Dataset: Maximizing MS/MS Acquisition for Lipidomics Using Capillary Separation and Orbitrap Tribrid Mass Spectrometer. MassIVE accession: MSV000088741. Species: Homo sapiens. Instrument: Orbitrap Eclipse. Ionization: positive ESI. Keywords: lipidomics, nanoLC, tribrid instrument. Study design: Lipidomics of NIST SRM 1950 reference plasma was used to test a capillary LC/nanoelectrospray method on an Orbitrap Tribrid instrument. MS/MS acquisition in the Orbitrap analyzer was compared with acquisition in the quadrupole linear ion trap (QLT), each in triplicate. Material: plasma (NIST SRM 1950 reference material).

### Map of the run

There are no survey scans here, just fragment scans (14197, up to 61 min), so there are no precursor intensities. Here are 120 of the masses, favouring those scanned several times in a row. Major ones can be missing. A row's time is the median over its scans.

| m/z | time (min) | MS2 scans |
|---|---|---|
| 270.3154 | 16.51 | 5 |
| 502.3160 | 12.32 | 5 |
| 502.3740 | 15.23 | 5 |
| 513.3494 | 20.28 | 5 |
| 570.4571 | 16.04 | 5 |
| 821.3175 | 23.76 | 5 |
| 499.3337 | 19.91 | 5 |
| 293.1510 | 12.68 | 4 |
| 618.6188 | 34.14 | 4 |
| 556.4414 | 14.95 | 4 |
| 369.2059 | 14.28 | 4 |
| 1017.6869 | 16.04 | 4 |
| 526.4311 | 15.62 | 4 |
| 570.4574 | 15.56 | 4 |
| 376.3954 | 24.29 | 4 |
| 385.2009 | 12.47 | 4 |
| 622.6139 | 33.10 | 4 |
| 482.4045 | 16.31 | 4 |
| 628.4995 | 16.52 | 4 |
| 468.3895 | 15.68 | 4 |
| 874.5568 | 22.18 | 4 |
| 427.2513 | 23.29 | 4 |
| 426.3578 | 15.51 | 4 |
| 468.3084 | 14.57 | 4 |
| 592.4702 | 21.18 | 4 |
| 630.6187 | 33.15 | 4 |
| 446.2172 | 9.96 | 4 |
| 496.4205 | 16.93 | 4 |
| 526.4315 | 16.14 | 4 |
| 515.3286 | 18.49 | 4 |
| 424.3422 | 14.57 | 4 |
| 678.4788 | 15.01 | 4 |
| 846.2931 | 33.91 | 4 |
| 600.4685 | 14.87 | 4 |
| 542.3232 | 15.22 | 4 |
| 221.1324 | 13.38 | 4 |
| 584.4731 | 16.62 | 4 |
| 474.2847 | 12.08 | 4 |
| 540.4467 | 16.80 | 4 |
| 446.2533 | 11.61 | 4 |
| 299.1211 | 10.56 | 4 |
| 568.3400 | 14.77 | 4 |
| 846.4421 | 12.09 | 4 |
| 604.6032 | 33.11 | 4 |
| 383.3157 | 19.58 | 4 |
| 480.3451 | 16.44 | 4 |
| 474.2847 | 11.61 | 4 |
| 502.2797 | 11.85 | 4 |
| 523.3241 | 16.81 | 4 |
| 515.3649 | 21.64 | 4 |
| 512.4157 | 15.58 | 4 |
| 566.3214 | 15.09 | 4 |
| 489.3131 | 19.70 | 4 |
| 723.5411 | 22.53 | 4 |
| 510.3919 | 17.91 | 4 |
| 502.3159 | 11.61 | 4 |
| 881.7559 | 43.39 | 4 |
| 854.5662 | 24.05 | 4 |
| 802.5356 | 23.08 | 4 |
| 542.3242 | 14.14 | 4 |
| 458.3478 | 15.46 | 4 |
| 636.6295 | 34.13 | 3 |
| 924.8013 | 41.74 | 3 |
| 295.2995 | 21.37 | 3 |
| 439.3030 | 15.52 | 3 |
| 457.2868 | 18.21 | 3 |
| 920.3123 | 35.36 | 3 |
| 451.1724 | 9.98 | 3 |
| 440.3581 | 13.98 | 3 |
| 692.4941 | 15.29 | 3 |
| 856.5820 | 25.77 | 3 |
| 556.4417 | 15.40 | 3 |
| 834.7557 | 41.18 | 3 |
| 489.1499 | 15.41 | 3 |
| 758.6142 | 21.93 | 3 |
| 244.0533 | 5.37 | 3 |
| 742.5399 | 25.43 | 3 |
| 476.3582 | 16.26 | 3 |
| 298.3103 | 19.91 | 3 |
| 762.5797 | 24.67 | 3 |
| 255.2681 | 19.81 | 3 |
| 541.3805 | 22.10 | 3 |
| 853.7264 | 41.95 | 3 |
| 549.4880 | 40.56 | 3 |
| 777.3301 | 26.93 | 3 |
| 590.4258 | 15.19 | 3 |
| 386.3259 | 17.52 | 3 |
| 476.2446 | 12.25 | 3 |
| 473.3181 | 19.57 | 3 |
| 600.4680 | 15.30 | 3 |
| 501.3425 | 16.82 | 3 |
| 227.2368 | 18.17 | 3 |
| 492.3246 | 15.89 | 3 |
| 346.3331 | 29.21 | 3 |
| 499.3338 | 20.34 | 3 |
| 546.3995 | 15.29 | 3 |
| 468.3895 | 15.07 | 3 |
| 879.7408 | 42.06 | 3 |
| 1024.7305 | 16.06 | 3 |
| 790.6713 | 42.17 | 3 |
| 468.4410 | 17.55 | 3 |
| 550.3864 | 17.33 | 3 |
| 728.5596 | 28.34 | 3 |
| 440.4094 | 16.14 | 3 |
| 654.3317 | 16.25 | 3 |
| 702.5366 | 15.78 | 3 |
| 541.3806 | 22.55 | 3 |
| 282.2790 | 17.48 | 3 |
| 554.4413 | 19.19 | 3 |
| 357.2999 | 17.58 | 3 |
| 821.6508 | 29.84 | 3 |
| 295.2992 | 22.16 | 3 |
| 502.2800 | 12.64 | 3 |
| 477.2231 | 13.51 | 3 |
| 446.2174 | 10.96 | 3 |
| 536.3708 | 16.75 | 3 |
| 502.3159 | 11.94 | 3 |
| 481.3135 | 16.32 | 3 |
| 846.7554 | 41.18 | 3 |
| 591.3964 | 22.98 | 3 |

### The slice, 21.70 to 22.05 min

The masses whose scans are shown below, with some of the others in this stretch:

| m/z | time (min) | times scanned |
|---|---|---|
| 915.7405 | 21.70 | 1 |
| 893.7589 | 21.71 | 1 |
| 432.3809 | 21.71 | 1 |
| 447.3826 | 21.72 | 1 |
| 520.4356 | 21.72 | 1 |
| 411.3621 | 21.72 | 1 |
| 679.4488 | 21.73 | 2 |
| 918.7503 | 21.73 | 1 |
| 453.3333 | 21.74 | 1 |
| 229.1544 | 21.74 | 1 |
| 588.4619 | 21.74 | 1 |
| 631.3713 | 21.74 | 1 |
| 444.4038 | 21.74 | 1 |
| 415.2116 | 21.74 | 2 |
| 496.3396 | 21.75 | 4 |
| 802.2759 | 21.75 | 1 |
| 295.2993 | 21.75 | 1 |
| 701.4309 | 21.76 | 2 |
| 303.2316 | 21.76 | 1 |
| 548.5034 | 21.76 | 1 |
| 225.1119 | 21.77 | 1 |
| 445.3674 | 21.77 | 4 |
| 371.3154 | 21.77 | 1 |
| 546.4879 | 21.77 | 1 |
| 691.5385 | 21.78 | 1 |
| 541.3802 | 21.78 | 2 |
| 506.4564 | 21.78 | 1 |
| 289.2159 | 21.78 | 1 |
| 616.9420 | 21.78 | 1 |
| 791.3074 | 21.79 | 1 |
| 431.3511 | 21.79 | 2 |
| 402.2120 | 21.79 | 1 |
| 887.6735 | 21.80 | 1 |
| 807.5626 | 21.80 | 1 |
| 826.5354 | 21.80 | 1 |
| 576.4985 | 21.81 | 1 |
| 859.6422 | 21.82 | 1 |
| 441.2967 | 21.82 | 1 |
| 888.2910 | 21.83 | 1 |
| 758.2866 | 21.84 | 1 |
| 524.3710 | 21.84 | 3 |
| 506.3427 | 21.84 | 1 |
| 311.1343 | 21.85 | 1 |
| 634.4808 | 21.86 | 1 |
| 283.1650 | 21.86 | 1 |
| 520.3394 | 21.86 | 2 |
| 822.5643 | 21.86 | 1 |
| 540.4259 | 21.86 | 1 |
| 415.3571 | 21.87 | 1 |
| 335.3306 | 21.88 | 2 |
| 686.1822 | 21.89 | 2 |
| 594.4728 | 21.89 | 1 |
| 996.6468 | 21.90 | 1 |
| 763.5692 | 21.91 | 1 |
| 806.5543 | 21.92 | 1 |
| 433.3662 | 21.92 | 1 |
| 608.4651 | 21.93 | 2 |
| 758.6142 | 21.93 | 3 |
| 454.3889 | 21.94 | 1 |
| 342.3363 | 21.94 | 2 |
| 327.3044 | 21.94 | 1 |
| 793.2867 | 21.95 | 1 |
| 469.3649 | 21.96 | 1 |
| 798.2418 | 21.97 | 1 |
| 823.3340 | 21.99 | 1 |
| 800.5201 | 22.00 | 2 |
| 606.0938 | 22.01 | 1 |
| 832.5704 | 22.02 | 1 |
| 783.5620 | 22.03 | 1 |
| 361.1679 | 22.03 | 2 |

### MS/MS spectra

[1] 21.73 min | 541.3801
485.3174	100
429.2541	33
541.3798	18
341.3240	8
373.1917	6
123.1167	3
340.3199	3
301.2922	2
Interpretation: Mass differences fit C4H8 to 485.3174. Ion formula probably C34H54O3P+.

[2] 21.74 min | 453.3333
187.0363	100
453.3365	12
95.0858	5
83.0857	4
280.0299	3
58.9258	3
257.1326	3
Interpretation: Ion formula probably C28H46NaO3+.
Chance of each structure for C28H46O3 [M+Na]+:
Cc1cc(O)c(C=O)c2c1OC(C)(CCCC(C)CCCC(C)CCCC(C)C)CC2 (18%)
CC1=C(C)C2=C(CCC(C)(CCCC(C)CCCC(C)CCCC(C)C)O2)C(=O)C1=O (10%)
Cc1c(O)cc2c(c1C=O)OC(C)(CCCC(C)CCCC(C)CCCC(C)C)CC2 (7%)
CC(=CCC1=C(O)C(C)=C(C)C(=O)C1=O)CCCC(C)CCCC(C)CCCC(C)C (6%)
CC(=O)c1c(O)ccc2c1OC(C)(CCCC(C)CCCC(C)CCCC(C)C)CC2 (5%)
other (54%)

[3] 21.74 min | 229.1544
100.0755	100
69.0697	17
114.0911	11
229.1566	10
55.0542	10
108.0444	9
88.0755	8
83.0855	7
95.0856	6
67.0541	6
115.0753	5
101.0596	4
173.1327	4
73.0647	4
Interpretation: Ion formula probably C11H21N2O3+.

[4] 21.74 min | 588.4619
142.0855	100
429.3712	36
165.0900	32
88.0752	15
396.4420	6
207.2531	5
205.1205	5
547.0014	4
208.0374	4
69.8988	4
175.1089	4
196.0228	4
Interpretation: Low-mass fragments fit 142.0855 C7H12NO2+, 88.0752 C4H10NO+. Formula: undetermined. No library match.

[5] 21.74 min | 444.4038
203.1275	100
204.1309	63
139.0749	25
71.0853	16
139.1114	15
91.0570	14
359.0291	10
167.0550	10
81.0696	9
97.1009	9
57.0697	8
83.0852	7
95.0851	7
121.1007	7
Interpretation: Likely formula C26H50O4 ([M+NH4]+, ion C26H54NO4+). Class: Fatty Acyls. This scan alone may not settle the call.
Chance of each structure for C26H50O4 [M+NH4]+:
bis (2ethylhexyl) sebacate, CCCCC(CC)COC(=O)CCCCCCCCC(=O)OCC(CC)CCCC (18%)
Dioctyl sebacate, CCCCCCCCOC(=O)CCCCCCCCC(=O)OCCCCCCCC (7%)
other (75%)

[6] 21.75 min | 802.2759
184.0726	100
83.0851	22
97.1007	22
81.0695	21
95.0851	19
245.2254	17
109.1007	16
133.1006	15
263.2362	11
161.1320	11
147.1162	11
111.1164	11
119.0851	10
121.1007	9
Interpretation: Low-mass fragments fit 109.1007 C8H13+, 97.1007 C7H13+, 95.0851 C7H11+, 83.0851 C6H11+, 81.0695 C6H9+. Formula: undetermined. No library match.

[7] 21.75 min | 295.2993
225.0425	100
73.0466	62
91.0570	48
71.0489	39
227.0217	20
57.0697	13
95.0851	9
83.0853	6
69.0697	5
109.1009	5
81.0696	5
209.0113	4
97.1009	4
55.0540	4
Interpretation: Likely formula C20H38O ([M+H]+, ion C20H39O+). Some main peaks are unassigned, so the spectrum may be mixed.

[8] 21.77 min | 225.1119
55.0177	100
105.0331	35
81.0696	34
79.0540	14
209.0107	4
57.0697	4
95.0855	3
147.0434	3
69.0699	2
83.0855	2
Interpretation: Ion formula C12H17O4+; adduct and structure open.

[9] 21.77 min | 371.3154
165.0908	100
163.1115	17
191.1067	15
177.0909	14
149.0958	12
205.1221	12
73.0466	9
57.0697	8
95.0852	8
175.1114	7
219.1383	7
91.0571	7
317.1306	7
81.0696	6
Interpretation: Low-mass fragments fit 165.0908 C10H13O2+, 163.1115 C11H15O+, 149.0958 C10H13O+, 95.0852 C7H11+, 57.0697 C4H9+. Formula candidates: C22H43O4+, score 0.80. The first would be C22H42O4 as [M+H]+. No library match.

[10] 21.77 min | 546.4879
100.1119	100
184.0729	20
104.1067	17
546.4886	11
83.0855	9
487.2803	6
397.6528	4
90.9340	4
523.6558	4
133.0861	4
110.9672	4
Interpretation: Low-mass fragments fit 104.1067 C5H14NO+, 100.1119 C6H14N+, 83.0855 C6H11+. Formula candidates: C35H64NO3+, score 0.77. The first would be C35H63NO3 as [M+H]+. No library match.

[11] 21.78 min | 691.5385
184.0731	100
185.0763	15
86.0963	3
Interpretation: Likely formula C37H75N2O7P ([M+H]+, ion C37H76N2O7P+).

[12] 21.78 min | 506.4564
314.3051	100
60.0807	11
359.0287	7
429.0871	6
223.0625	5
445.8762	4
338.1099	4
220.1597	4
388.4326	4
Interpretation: Ion formula probably C32H60NO3+.

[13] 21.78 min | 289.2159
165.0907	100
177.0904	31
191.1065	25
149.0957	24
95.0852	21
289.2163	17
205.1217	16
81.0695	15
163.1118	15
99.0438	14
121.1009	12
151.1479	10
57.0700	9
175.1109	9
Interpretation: Ion formula probably C19H29O2+.

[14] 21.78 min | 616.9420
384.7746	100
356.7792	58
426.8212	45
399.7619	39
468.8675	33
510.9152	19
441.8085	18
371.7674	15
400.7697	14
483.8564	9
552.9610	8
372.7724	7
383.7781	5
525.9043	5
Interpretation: Reads as inorganic or metal-containing ion.

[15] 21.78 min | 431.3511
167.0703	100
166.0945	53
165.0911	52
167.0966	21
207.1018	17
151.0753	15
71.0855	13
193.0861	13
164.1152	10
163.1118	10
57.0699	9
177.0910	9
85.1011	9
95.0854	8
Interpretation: Ion formula C28H47O3+; adduct and structure open. This scan alone may not settle the call.
Chance of each structure for C28H46O3 [M+H]+:
CC(=CCC1=C(O)C(C)=C(C)C(=O)C1=O)CCCC(C)CCCC(C)CCCC(C)C (10%)
CC1=C(C)C2=C(CCC(C)(CCCC(C)CCCC(C)CCCC(C)C)O2)C(=O)C1=O (3%)
Cc1c(O)cc2c(c1C)OC(C)(CCCC(C)CCCC(C)CCCC(C)C)CC2=O (3%)
other (84%)

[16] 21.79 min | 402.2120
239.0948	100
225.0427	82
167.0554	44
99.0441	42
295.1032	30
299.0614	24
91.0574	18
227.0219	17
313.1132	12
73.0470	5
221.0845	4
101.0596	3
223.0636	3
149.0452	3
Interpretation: Reads as siloxane background ion.

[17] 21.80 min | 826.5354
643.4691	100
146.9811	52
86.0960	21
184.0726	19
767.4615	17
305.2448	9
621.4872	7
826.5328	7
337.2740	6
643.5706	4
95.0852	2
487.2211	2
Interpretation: Likely formula C46H78NO8P ([M+Na]+, ion C46H78NNaO8P+). Class: Glycerophospholipids.

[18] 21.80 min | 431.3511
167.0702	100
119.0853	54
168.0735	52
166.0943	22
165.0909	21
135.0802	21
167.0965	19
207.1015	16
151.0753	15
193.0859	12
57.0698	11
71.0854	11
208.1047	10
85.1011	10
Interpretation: Ion formula C28H47O3+; adduct and structure open.
Chance of each structure for C28H46O3 [M+H]+:
CC(=CCC1=C(O)C(C)=C(C)C(=O)C1=O)CCCC(C)CCCC(C)CCCC(C)C (12%)
CC1=C(C)C2=C(CCC(C)(CCCC(C)CCCC(C)CCCC(C)C)O2)C(=O)C1=O (3%)
Cc1c(O)cc2c(c1C)OC(C)(CCCC(C)CCCC(C)CCCC(C)C)CC2=O (3%)
other (82%)

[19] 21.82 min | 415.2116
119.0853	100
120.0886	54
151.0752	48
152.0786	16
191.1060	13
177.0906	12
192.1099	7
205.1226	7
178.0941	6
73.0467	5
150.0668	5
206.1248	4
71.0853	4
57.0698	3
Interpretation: Ion formula C24H31O6+; adduct and structure open.

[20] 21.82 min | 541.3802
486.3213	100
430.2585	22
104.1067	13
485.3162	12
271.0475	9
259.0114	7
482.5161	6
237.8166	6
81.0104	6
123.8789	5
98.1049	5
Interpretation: Mass differences fit C4H8 to 485.3162. Low-mass fragments fit 104.1067 C5H14NO+. Formula: undetermined. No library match.

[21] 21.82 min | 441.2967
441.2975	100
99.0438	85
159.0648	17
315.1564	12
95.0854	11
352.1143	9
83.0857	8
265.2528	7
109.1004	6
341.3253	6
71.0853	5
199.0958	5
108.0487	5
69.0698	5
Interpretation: Ion formula probably C26H42NaO4+. The call may need more than this one scan.
Chance of each structure for C26H42O4 [M+Na]+:
Diisononyl phthalate, CC(C)CCCCCCOC(=O)c1ccccc1C(=O)OCCCCCCC(C)C (34%)
other (66%)

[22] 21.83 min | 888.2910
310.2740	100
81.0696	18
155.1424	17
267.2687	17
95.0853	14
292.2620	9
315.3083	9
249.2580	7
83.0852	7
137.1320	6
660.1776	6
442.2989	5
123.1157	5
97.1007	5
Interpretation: Low-mass fragments fit 155.1424 C10H19O+, 137.1320 C10H17+, 95.0853 C7H11+, 83.0852 C6H11+, 81.0696 C6H9+. Formula: undetermined. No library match.

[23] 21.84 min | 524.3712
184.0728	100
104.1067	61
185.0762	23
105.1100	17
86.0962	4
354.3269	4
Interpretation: lysophosphatidylcholine; LPC 18:0; C26H54NO7P; [M+H]+.

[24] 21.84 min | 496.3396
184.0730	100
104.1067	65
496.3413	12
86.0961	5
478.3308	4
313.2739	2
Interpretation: LPC 16:0, C24H50NO7P, [M+H]+; lysophosphatidylcholine by its class-specific fragments.

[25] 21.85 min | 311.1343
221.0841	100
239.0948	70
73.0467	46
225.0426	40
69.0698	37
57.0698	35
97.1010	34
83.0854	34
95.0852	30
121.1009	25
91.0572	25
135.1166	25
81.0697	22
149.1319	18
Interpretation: Reads as metal adduct ion.

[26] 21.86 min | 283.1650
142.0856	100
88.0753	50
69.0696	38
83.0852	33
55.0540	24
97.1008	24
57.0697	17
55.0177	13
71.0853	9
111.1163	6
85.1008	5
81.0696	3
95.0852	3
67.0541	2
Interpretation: Ion formula probably C14H23N2O4+.

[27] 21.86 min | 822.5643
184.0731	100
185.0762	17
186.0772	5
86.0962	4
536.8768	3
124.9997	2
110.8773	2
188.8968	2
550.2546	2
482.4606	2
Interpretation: Probably PC 38:6;O, C46H80NO9P, as [M+H]+.

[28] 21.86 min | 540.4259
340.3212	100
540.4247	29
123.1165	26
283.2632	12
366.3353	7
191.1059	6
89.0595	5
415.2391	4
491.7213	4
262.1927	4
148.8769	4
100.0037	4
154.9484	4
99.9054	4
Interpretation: Likely formula C31H57NO6 ([M+H]+, ion C31H58NO6+). Class: Fatty Acyls.
Chance of each structure for C31H57NO6 [M+H]+:
CCCCCCCCCCCCCCCC(=O)OCCN1C(C)(C)CC(OC(=O)CCC(=O)O)CC1(C)C (in silico) (22%)
other (78%)

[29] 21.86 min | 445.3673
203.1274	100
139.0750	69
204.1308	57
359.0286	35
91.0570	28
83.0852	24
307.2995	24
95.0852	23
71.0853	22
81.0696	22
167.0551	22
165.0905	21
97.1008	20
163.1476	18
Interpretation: Low-mass fragments fit 97.1008 C7H13+, 95.0852 C7H11+, 83.0852 C6H11+, 81.0696 C6H9+, 71.0853 C5H11+. Formula: undetermined. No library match.

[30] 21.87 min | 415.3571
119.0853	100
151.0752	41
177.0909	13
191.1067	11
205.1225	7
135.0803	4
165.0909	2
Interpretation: Ion formula C28H47O2+; adduct and structure open.

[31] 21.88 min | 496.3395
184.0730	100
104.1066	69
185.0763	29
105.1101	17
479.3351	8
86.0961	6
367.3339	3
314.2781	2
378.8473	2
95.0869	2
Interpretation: Level 3: LPC 16:0 | C24H50NO7P | [M+H]+.

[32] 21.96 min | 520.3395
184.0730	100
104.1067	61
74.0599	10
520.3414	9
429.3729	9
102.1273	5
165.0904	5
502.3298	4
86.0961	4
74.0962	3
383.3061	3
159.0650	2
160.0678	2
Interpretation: lysophosphatidylcholine; LPC 18:2; C26H50NO7P; [M+H]+.

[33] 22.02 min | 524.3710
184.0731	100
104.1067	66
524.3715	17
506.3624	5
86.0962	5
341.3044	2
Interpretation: LPC 18:0, C26H54NO7P, [M+H]+; lysophosphatidylcholine by its class-specific fragments. Branching and the place of the chain on the backbone are not determined.

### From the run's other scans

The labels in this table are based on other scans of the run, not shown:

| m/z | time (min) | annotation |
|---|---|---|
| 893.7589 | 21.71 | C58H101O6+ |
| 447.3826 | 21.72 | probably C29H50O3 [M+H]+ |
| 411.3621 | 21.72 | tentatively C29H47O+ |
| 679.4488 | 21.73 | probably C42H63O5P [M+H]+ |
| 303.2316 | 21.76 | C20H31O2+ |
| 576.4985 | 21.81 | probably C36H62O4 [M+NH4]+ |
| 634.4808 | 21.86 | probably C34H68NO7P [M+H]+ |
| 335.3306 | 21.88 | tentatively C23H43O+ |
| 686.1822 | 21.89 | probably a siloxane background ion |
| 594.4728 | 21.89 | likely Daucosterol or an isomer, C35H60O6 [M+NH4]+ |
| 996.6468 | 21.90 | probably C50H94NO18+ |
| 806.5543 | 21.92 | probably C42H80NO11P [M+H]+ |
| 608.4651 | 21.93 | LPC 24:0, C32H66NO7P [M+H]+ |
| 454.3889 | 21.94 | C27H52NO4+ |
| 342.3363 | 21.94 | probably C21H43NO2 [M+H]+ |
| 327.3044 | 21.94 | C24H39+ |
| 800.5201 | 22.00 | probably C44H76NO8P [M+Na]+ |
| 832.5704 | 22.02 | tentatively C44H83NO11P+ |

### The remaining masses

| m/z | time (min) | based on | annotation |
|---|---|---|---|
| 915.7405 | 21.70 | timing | probably [2M+Na]+ of the molecule that gives 447.3826 (C29H50O3) |
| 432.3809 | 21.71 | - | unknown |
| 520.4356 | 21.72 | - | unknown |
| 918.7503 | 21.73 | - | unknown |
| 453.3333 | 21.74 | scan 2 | tentatively C28H46NaO3+ |
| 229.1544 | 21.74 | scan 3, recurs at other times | tentatively C11H21N2O3+ (perhaps background, or a peak's tail) |
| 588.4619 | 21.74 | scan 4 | unknown |
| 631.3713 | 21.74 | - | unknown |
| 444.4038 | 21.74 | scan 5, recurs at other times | probably C26H50O4 [M+NH4]+ (perhaps background, or a peak's tail) |
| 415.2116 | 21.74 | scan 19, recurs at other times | C24H31O6+ (perhaps background, or a peak's tail) |
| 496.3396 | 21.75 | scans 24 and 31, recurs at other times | LPC 16:0, C24H50NO7P [M+H]+ (perhaps background, or a peak's tail) |
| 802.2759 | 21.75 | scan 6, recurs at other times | unknown (perhaps background, or a peak's tail) |
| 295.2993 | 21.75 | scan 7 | probably C20H38O [M+H]+ (the spectrum may be mixed) |
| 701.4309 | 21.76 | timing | probably [M+Na]+ of the molecule that gives 679.4488 (C42H63O5P) |
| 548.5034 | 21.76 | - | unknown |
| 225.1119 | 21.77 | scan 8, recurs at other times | C12H17O4+ (perhaps background, or a peak's tail) |
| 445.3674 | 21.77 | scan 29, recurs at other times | unknown (perhaps background, or a peak's tail) |
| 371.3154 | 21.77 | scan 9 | unknown |
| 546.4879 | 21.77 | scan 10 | unknown |
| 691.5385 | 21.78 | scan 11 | probably C37H75N2O7P [M+H]+ |
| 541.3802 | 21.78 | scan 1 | tentatively C34H54O3P+ |
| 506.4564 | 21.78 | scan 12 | tentatively C32H60NO3+ |
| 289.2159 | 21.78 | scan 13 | tentatively C19H29O2+ |
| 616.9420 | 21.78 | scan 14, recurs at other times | probably an inorganic or metal-containing ion (perhaps background, or a peak's tail) |
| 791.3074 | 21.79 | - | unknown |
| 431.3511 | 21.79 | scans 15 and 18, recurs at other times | probably C28H47O3+ (perhaps background, or a peak's tail) |
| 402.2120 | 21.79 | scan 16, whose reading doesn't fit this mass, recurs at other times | unknown (perhaps background, or a peak's tail) |
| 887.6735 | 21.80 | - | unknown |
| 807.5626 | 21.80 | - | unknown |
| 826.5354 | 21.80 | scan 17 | probably C46H78NO8P [M+Na]+ |
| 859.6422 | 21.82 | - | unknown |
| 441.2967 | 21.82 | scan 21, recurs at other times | tentatively C26H42NaO4+ (perhaps background, or a peak's tail) |
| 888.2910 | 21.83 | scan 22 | unknown |
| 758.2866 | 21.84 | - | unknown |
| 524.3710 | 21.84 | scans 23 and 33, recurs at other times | LPC 18:0, C26H54NO7P [M+H]+ (perhaps background, or a peak's tail) |
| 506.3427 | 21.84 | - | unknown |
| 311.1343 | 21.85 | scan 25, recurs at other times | probably a metal adduct ion (perhaps background, or a peak's tail) |
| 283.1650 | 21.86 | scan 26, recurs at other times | tentatively C14H23N2O4+ (perhaps background, or a peak's tail) |
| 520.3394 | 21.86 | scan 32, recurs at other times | LPC 18:2, C26H50NO7P [M+H]+ (perhaps background, or a peak's tail) |
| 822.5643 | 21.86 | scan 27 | likely PC 38:6;O, C46H80NO9P [M+H]+ |
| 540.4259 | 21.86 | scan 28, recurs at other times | probably C31H57NO6 [M+H]+ (perhaps background, or a peak's tail) |
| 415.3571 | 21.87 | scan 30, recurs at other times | C28H47O2+ (perhaps background, or a peak's tail) |
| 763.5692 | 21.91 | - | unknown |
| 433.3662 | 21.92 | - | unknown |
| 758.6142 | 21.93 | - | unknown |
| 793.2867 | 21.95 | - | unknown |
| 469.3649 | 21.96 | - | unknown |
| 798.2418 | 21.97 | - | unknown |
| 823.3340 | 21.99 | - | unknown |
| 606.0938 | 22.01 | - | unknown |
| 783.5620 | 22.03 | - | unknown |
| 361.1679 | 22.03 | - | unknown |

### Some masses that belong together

- At 21.72 min, 2 masses probably come from one molecule, C29H50O3: 447.3826 [M+H]+ and 915.7405 [2M+Na]+.
- At 21.73 min, 2 masses probably come from one molecule, C42H63O5P: 679.4488 [M+H]+ and 701.4309 [M+Na]+.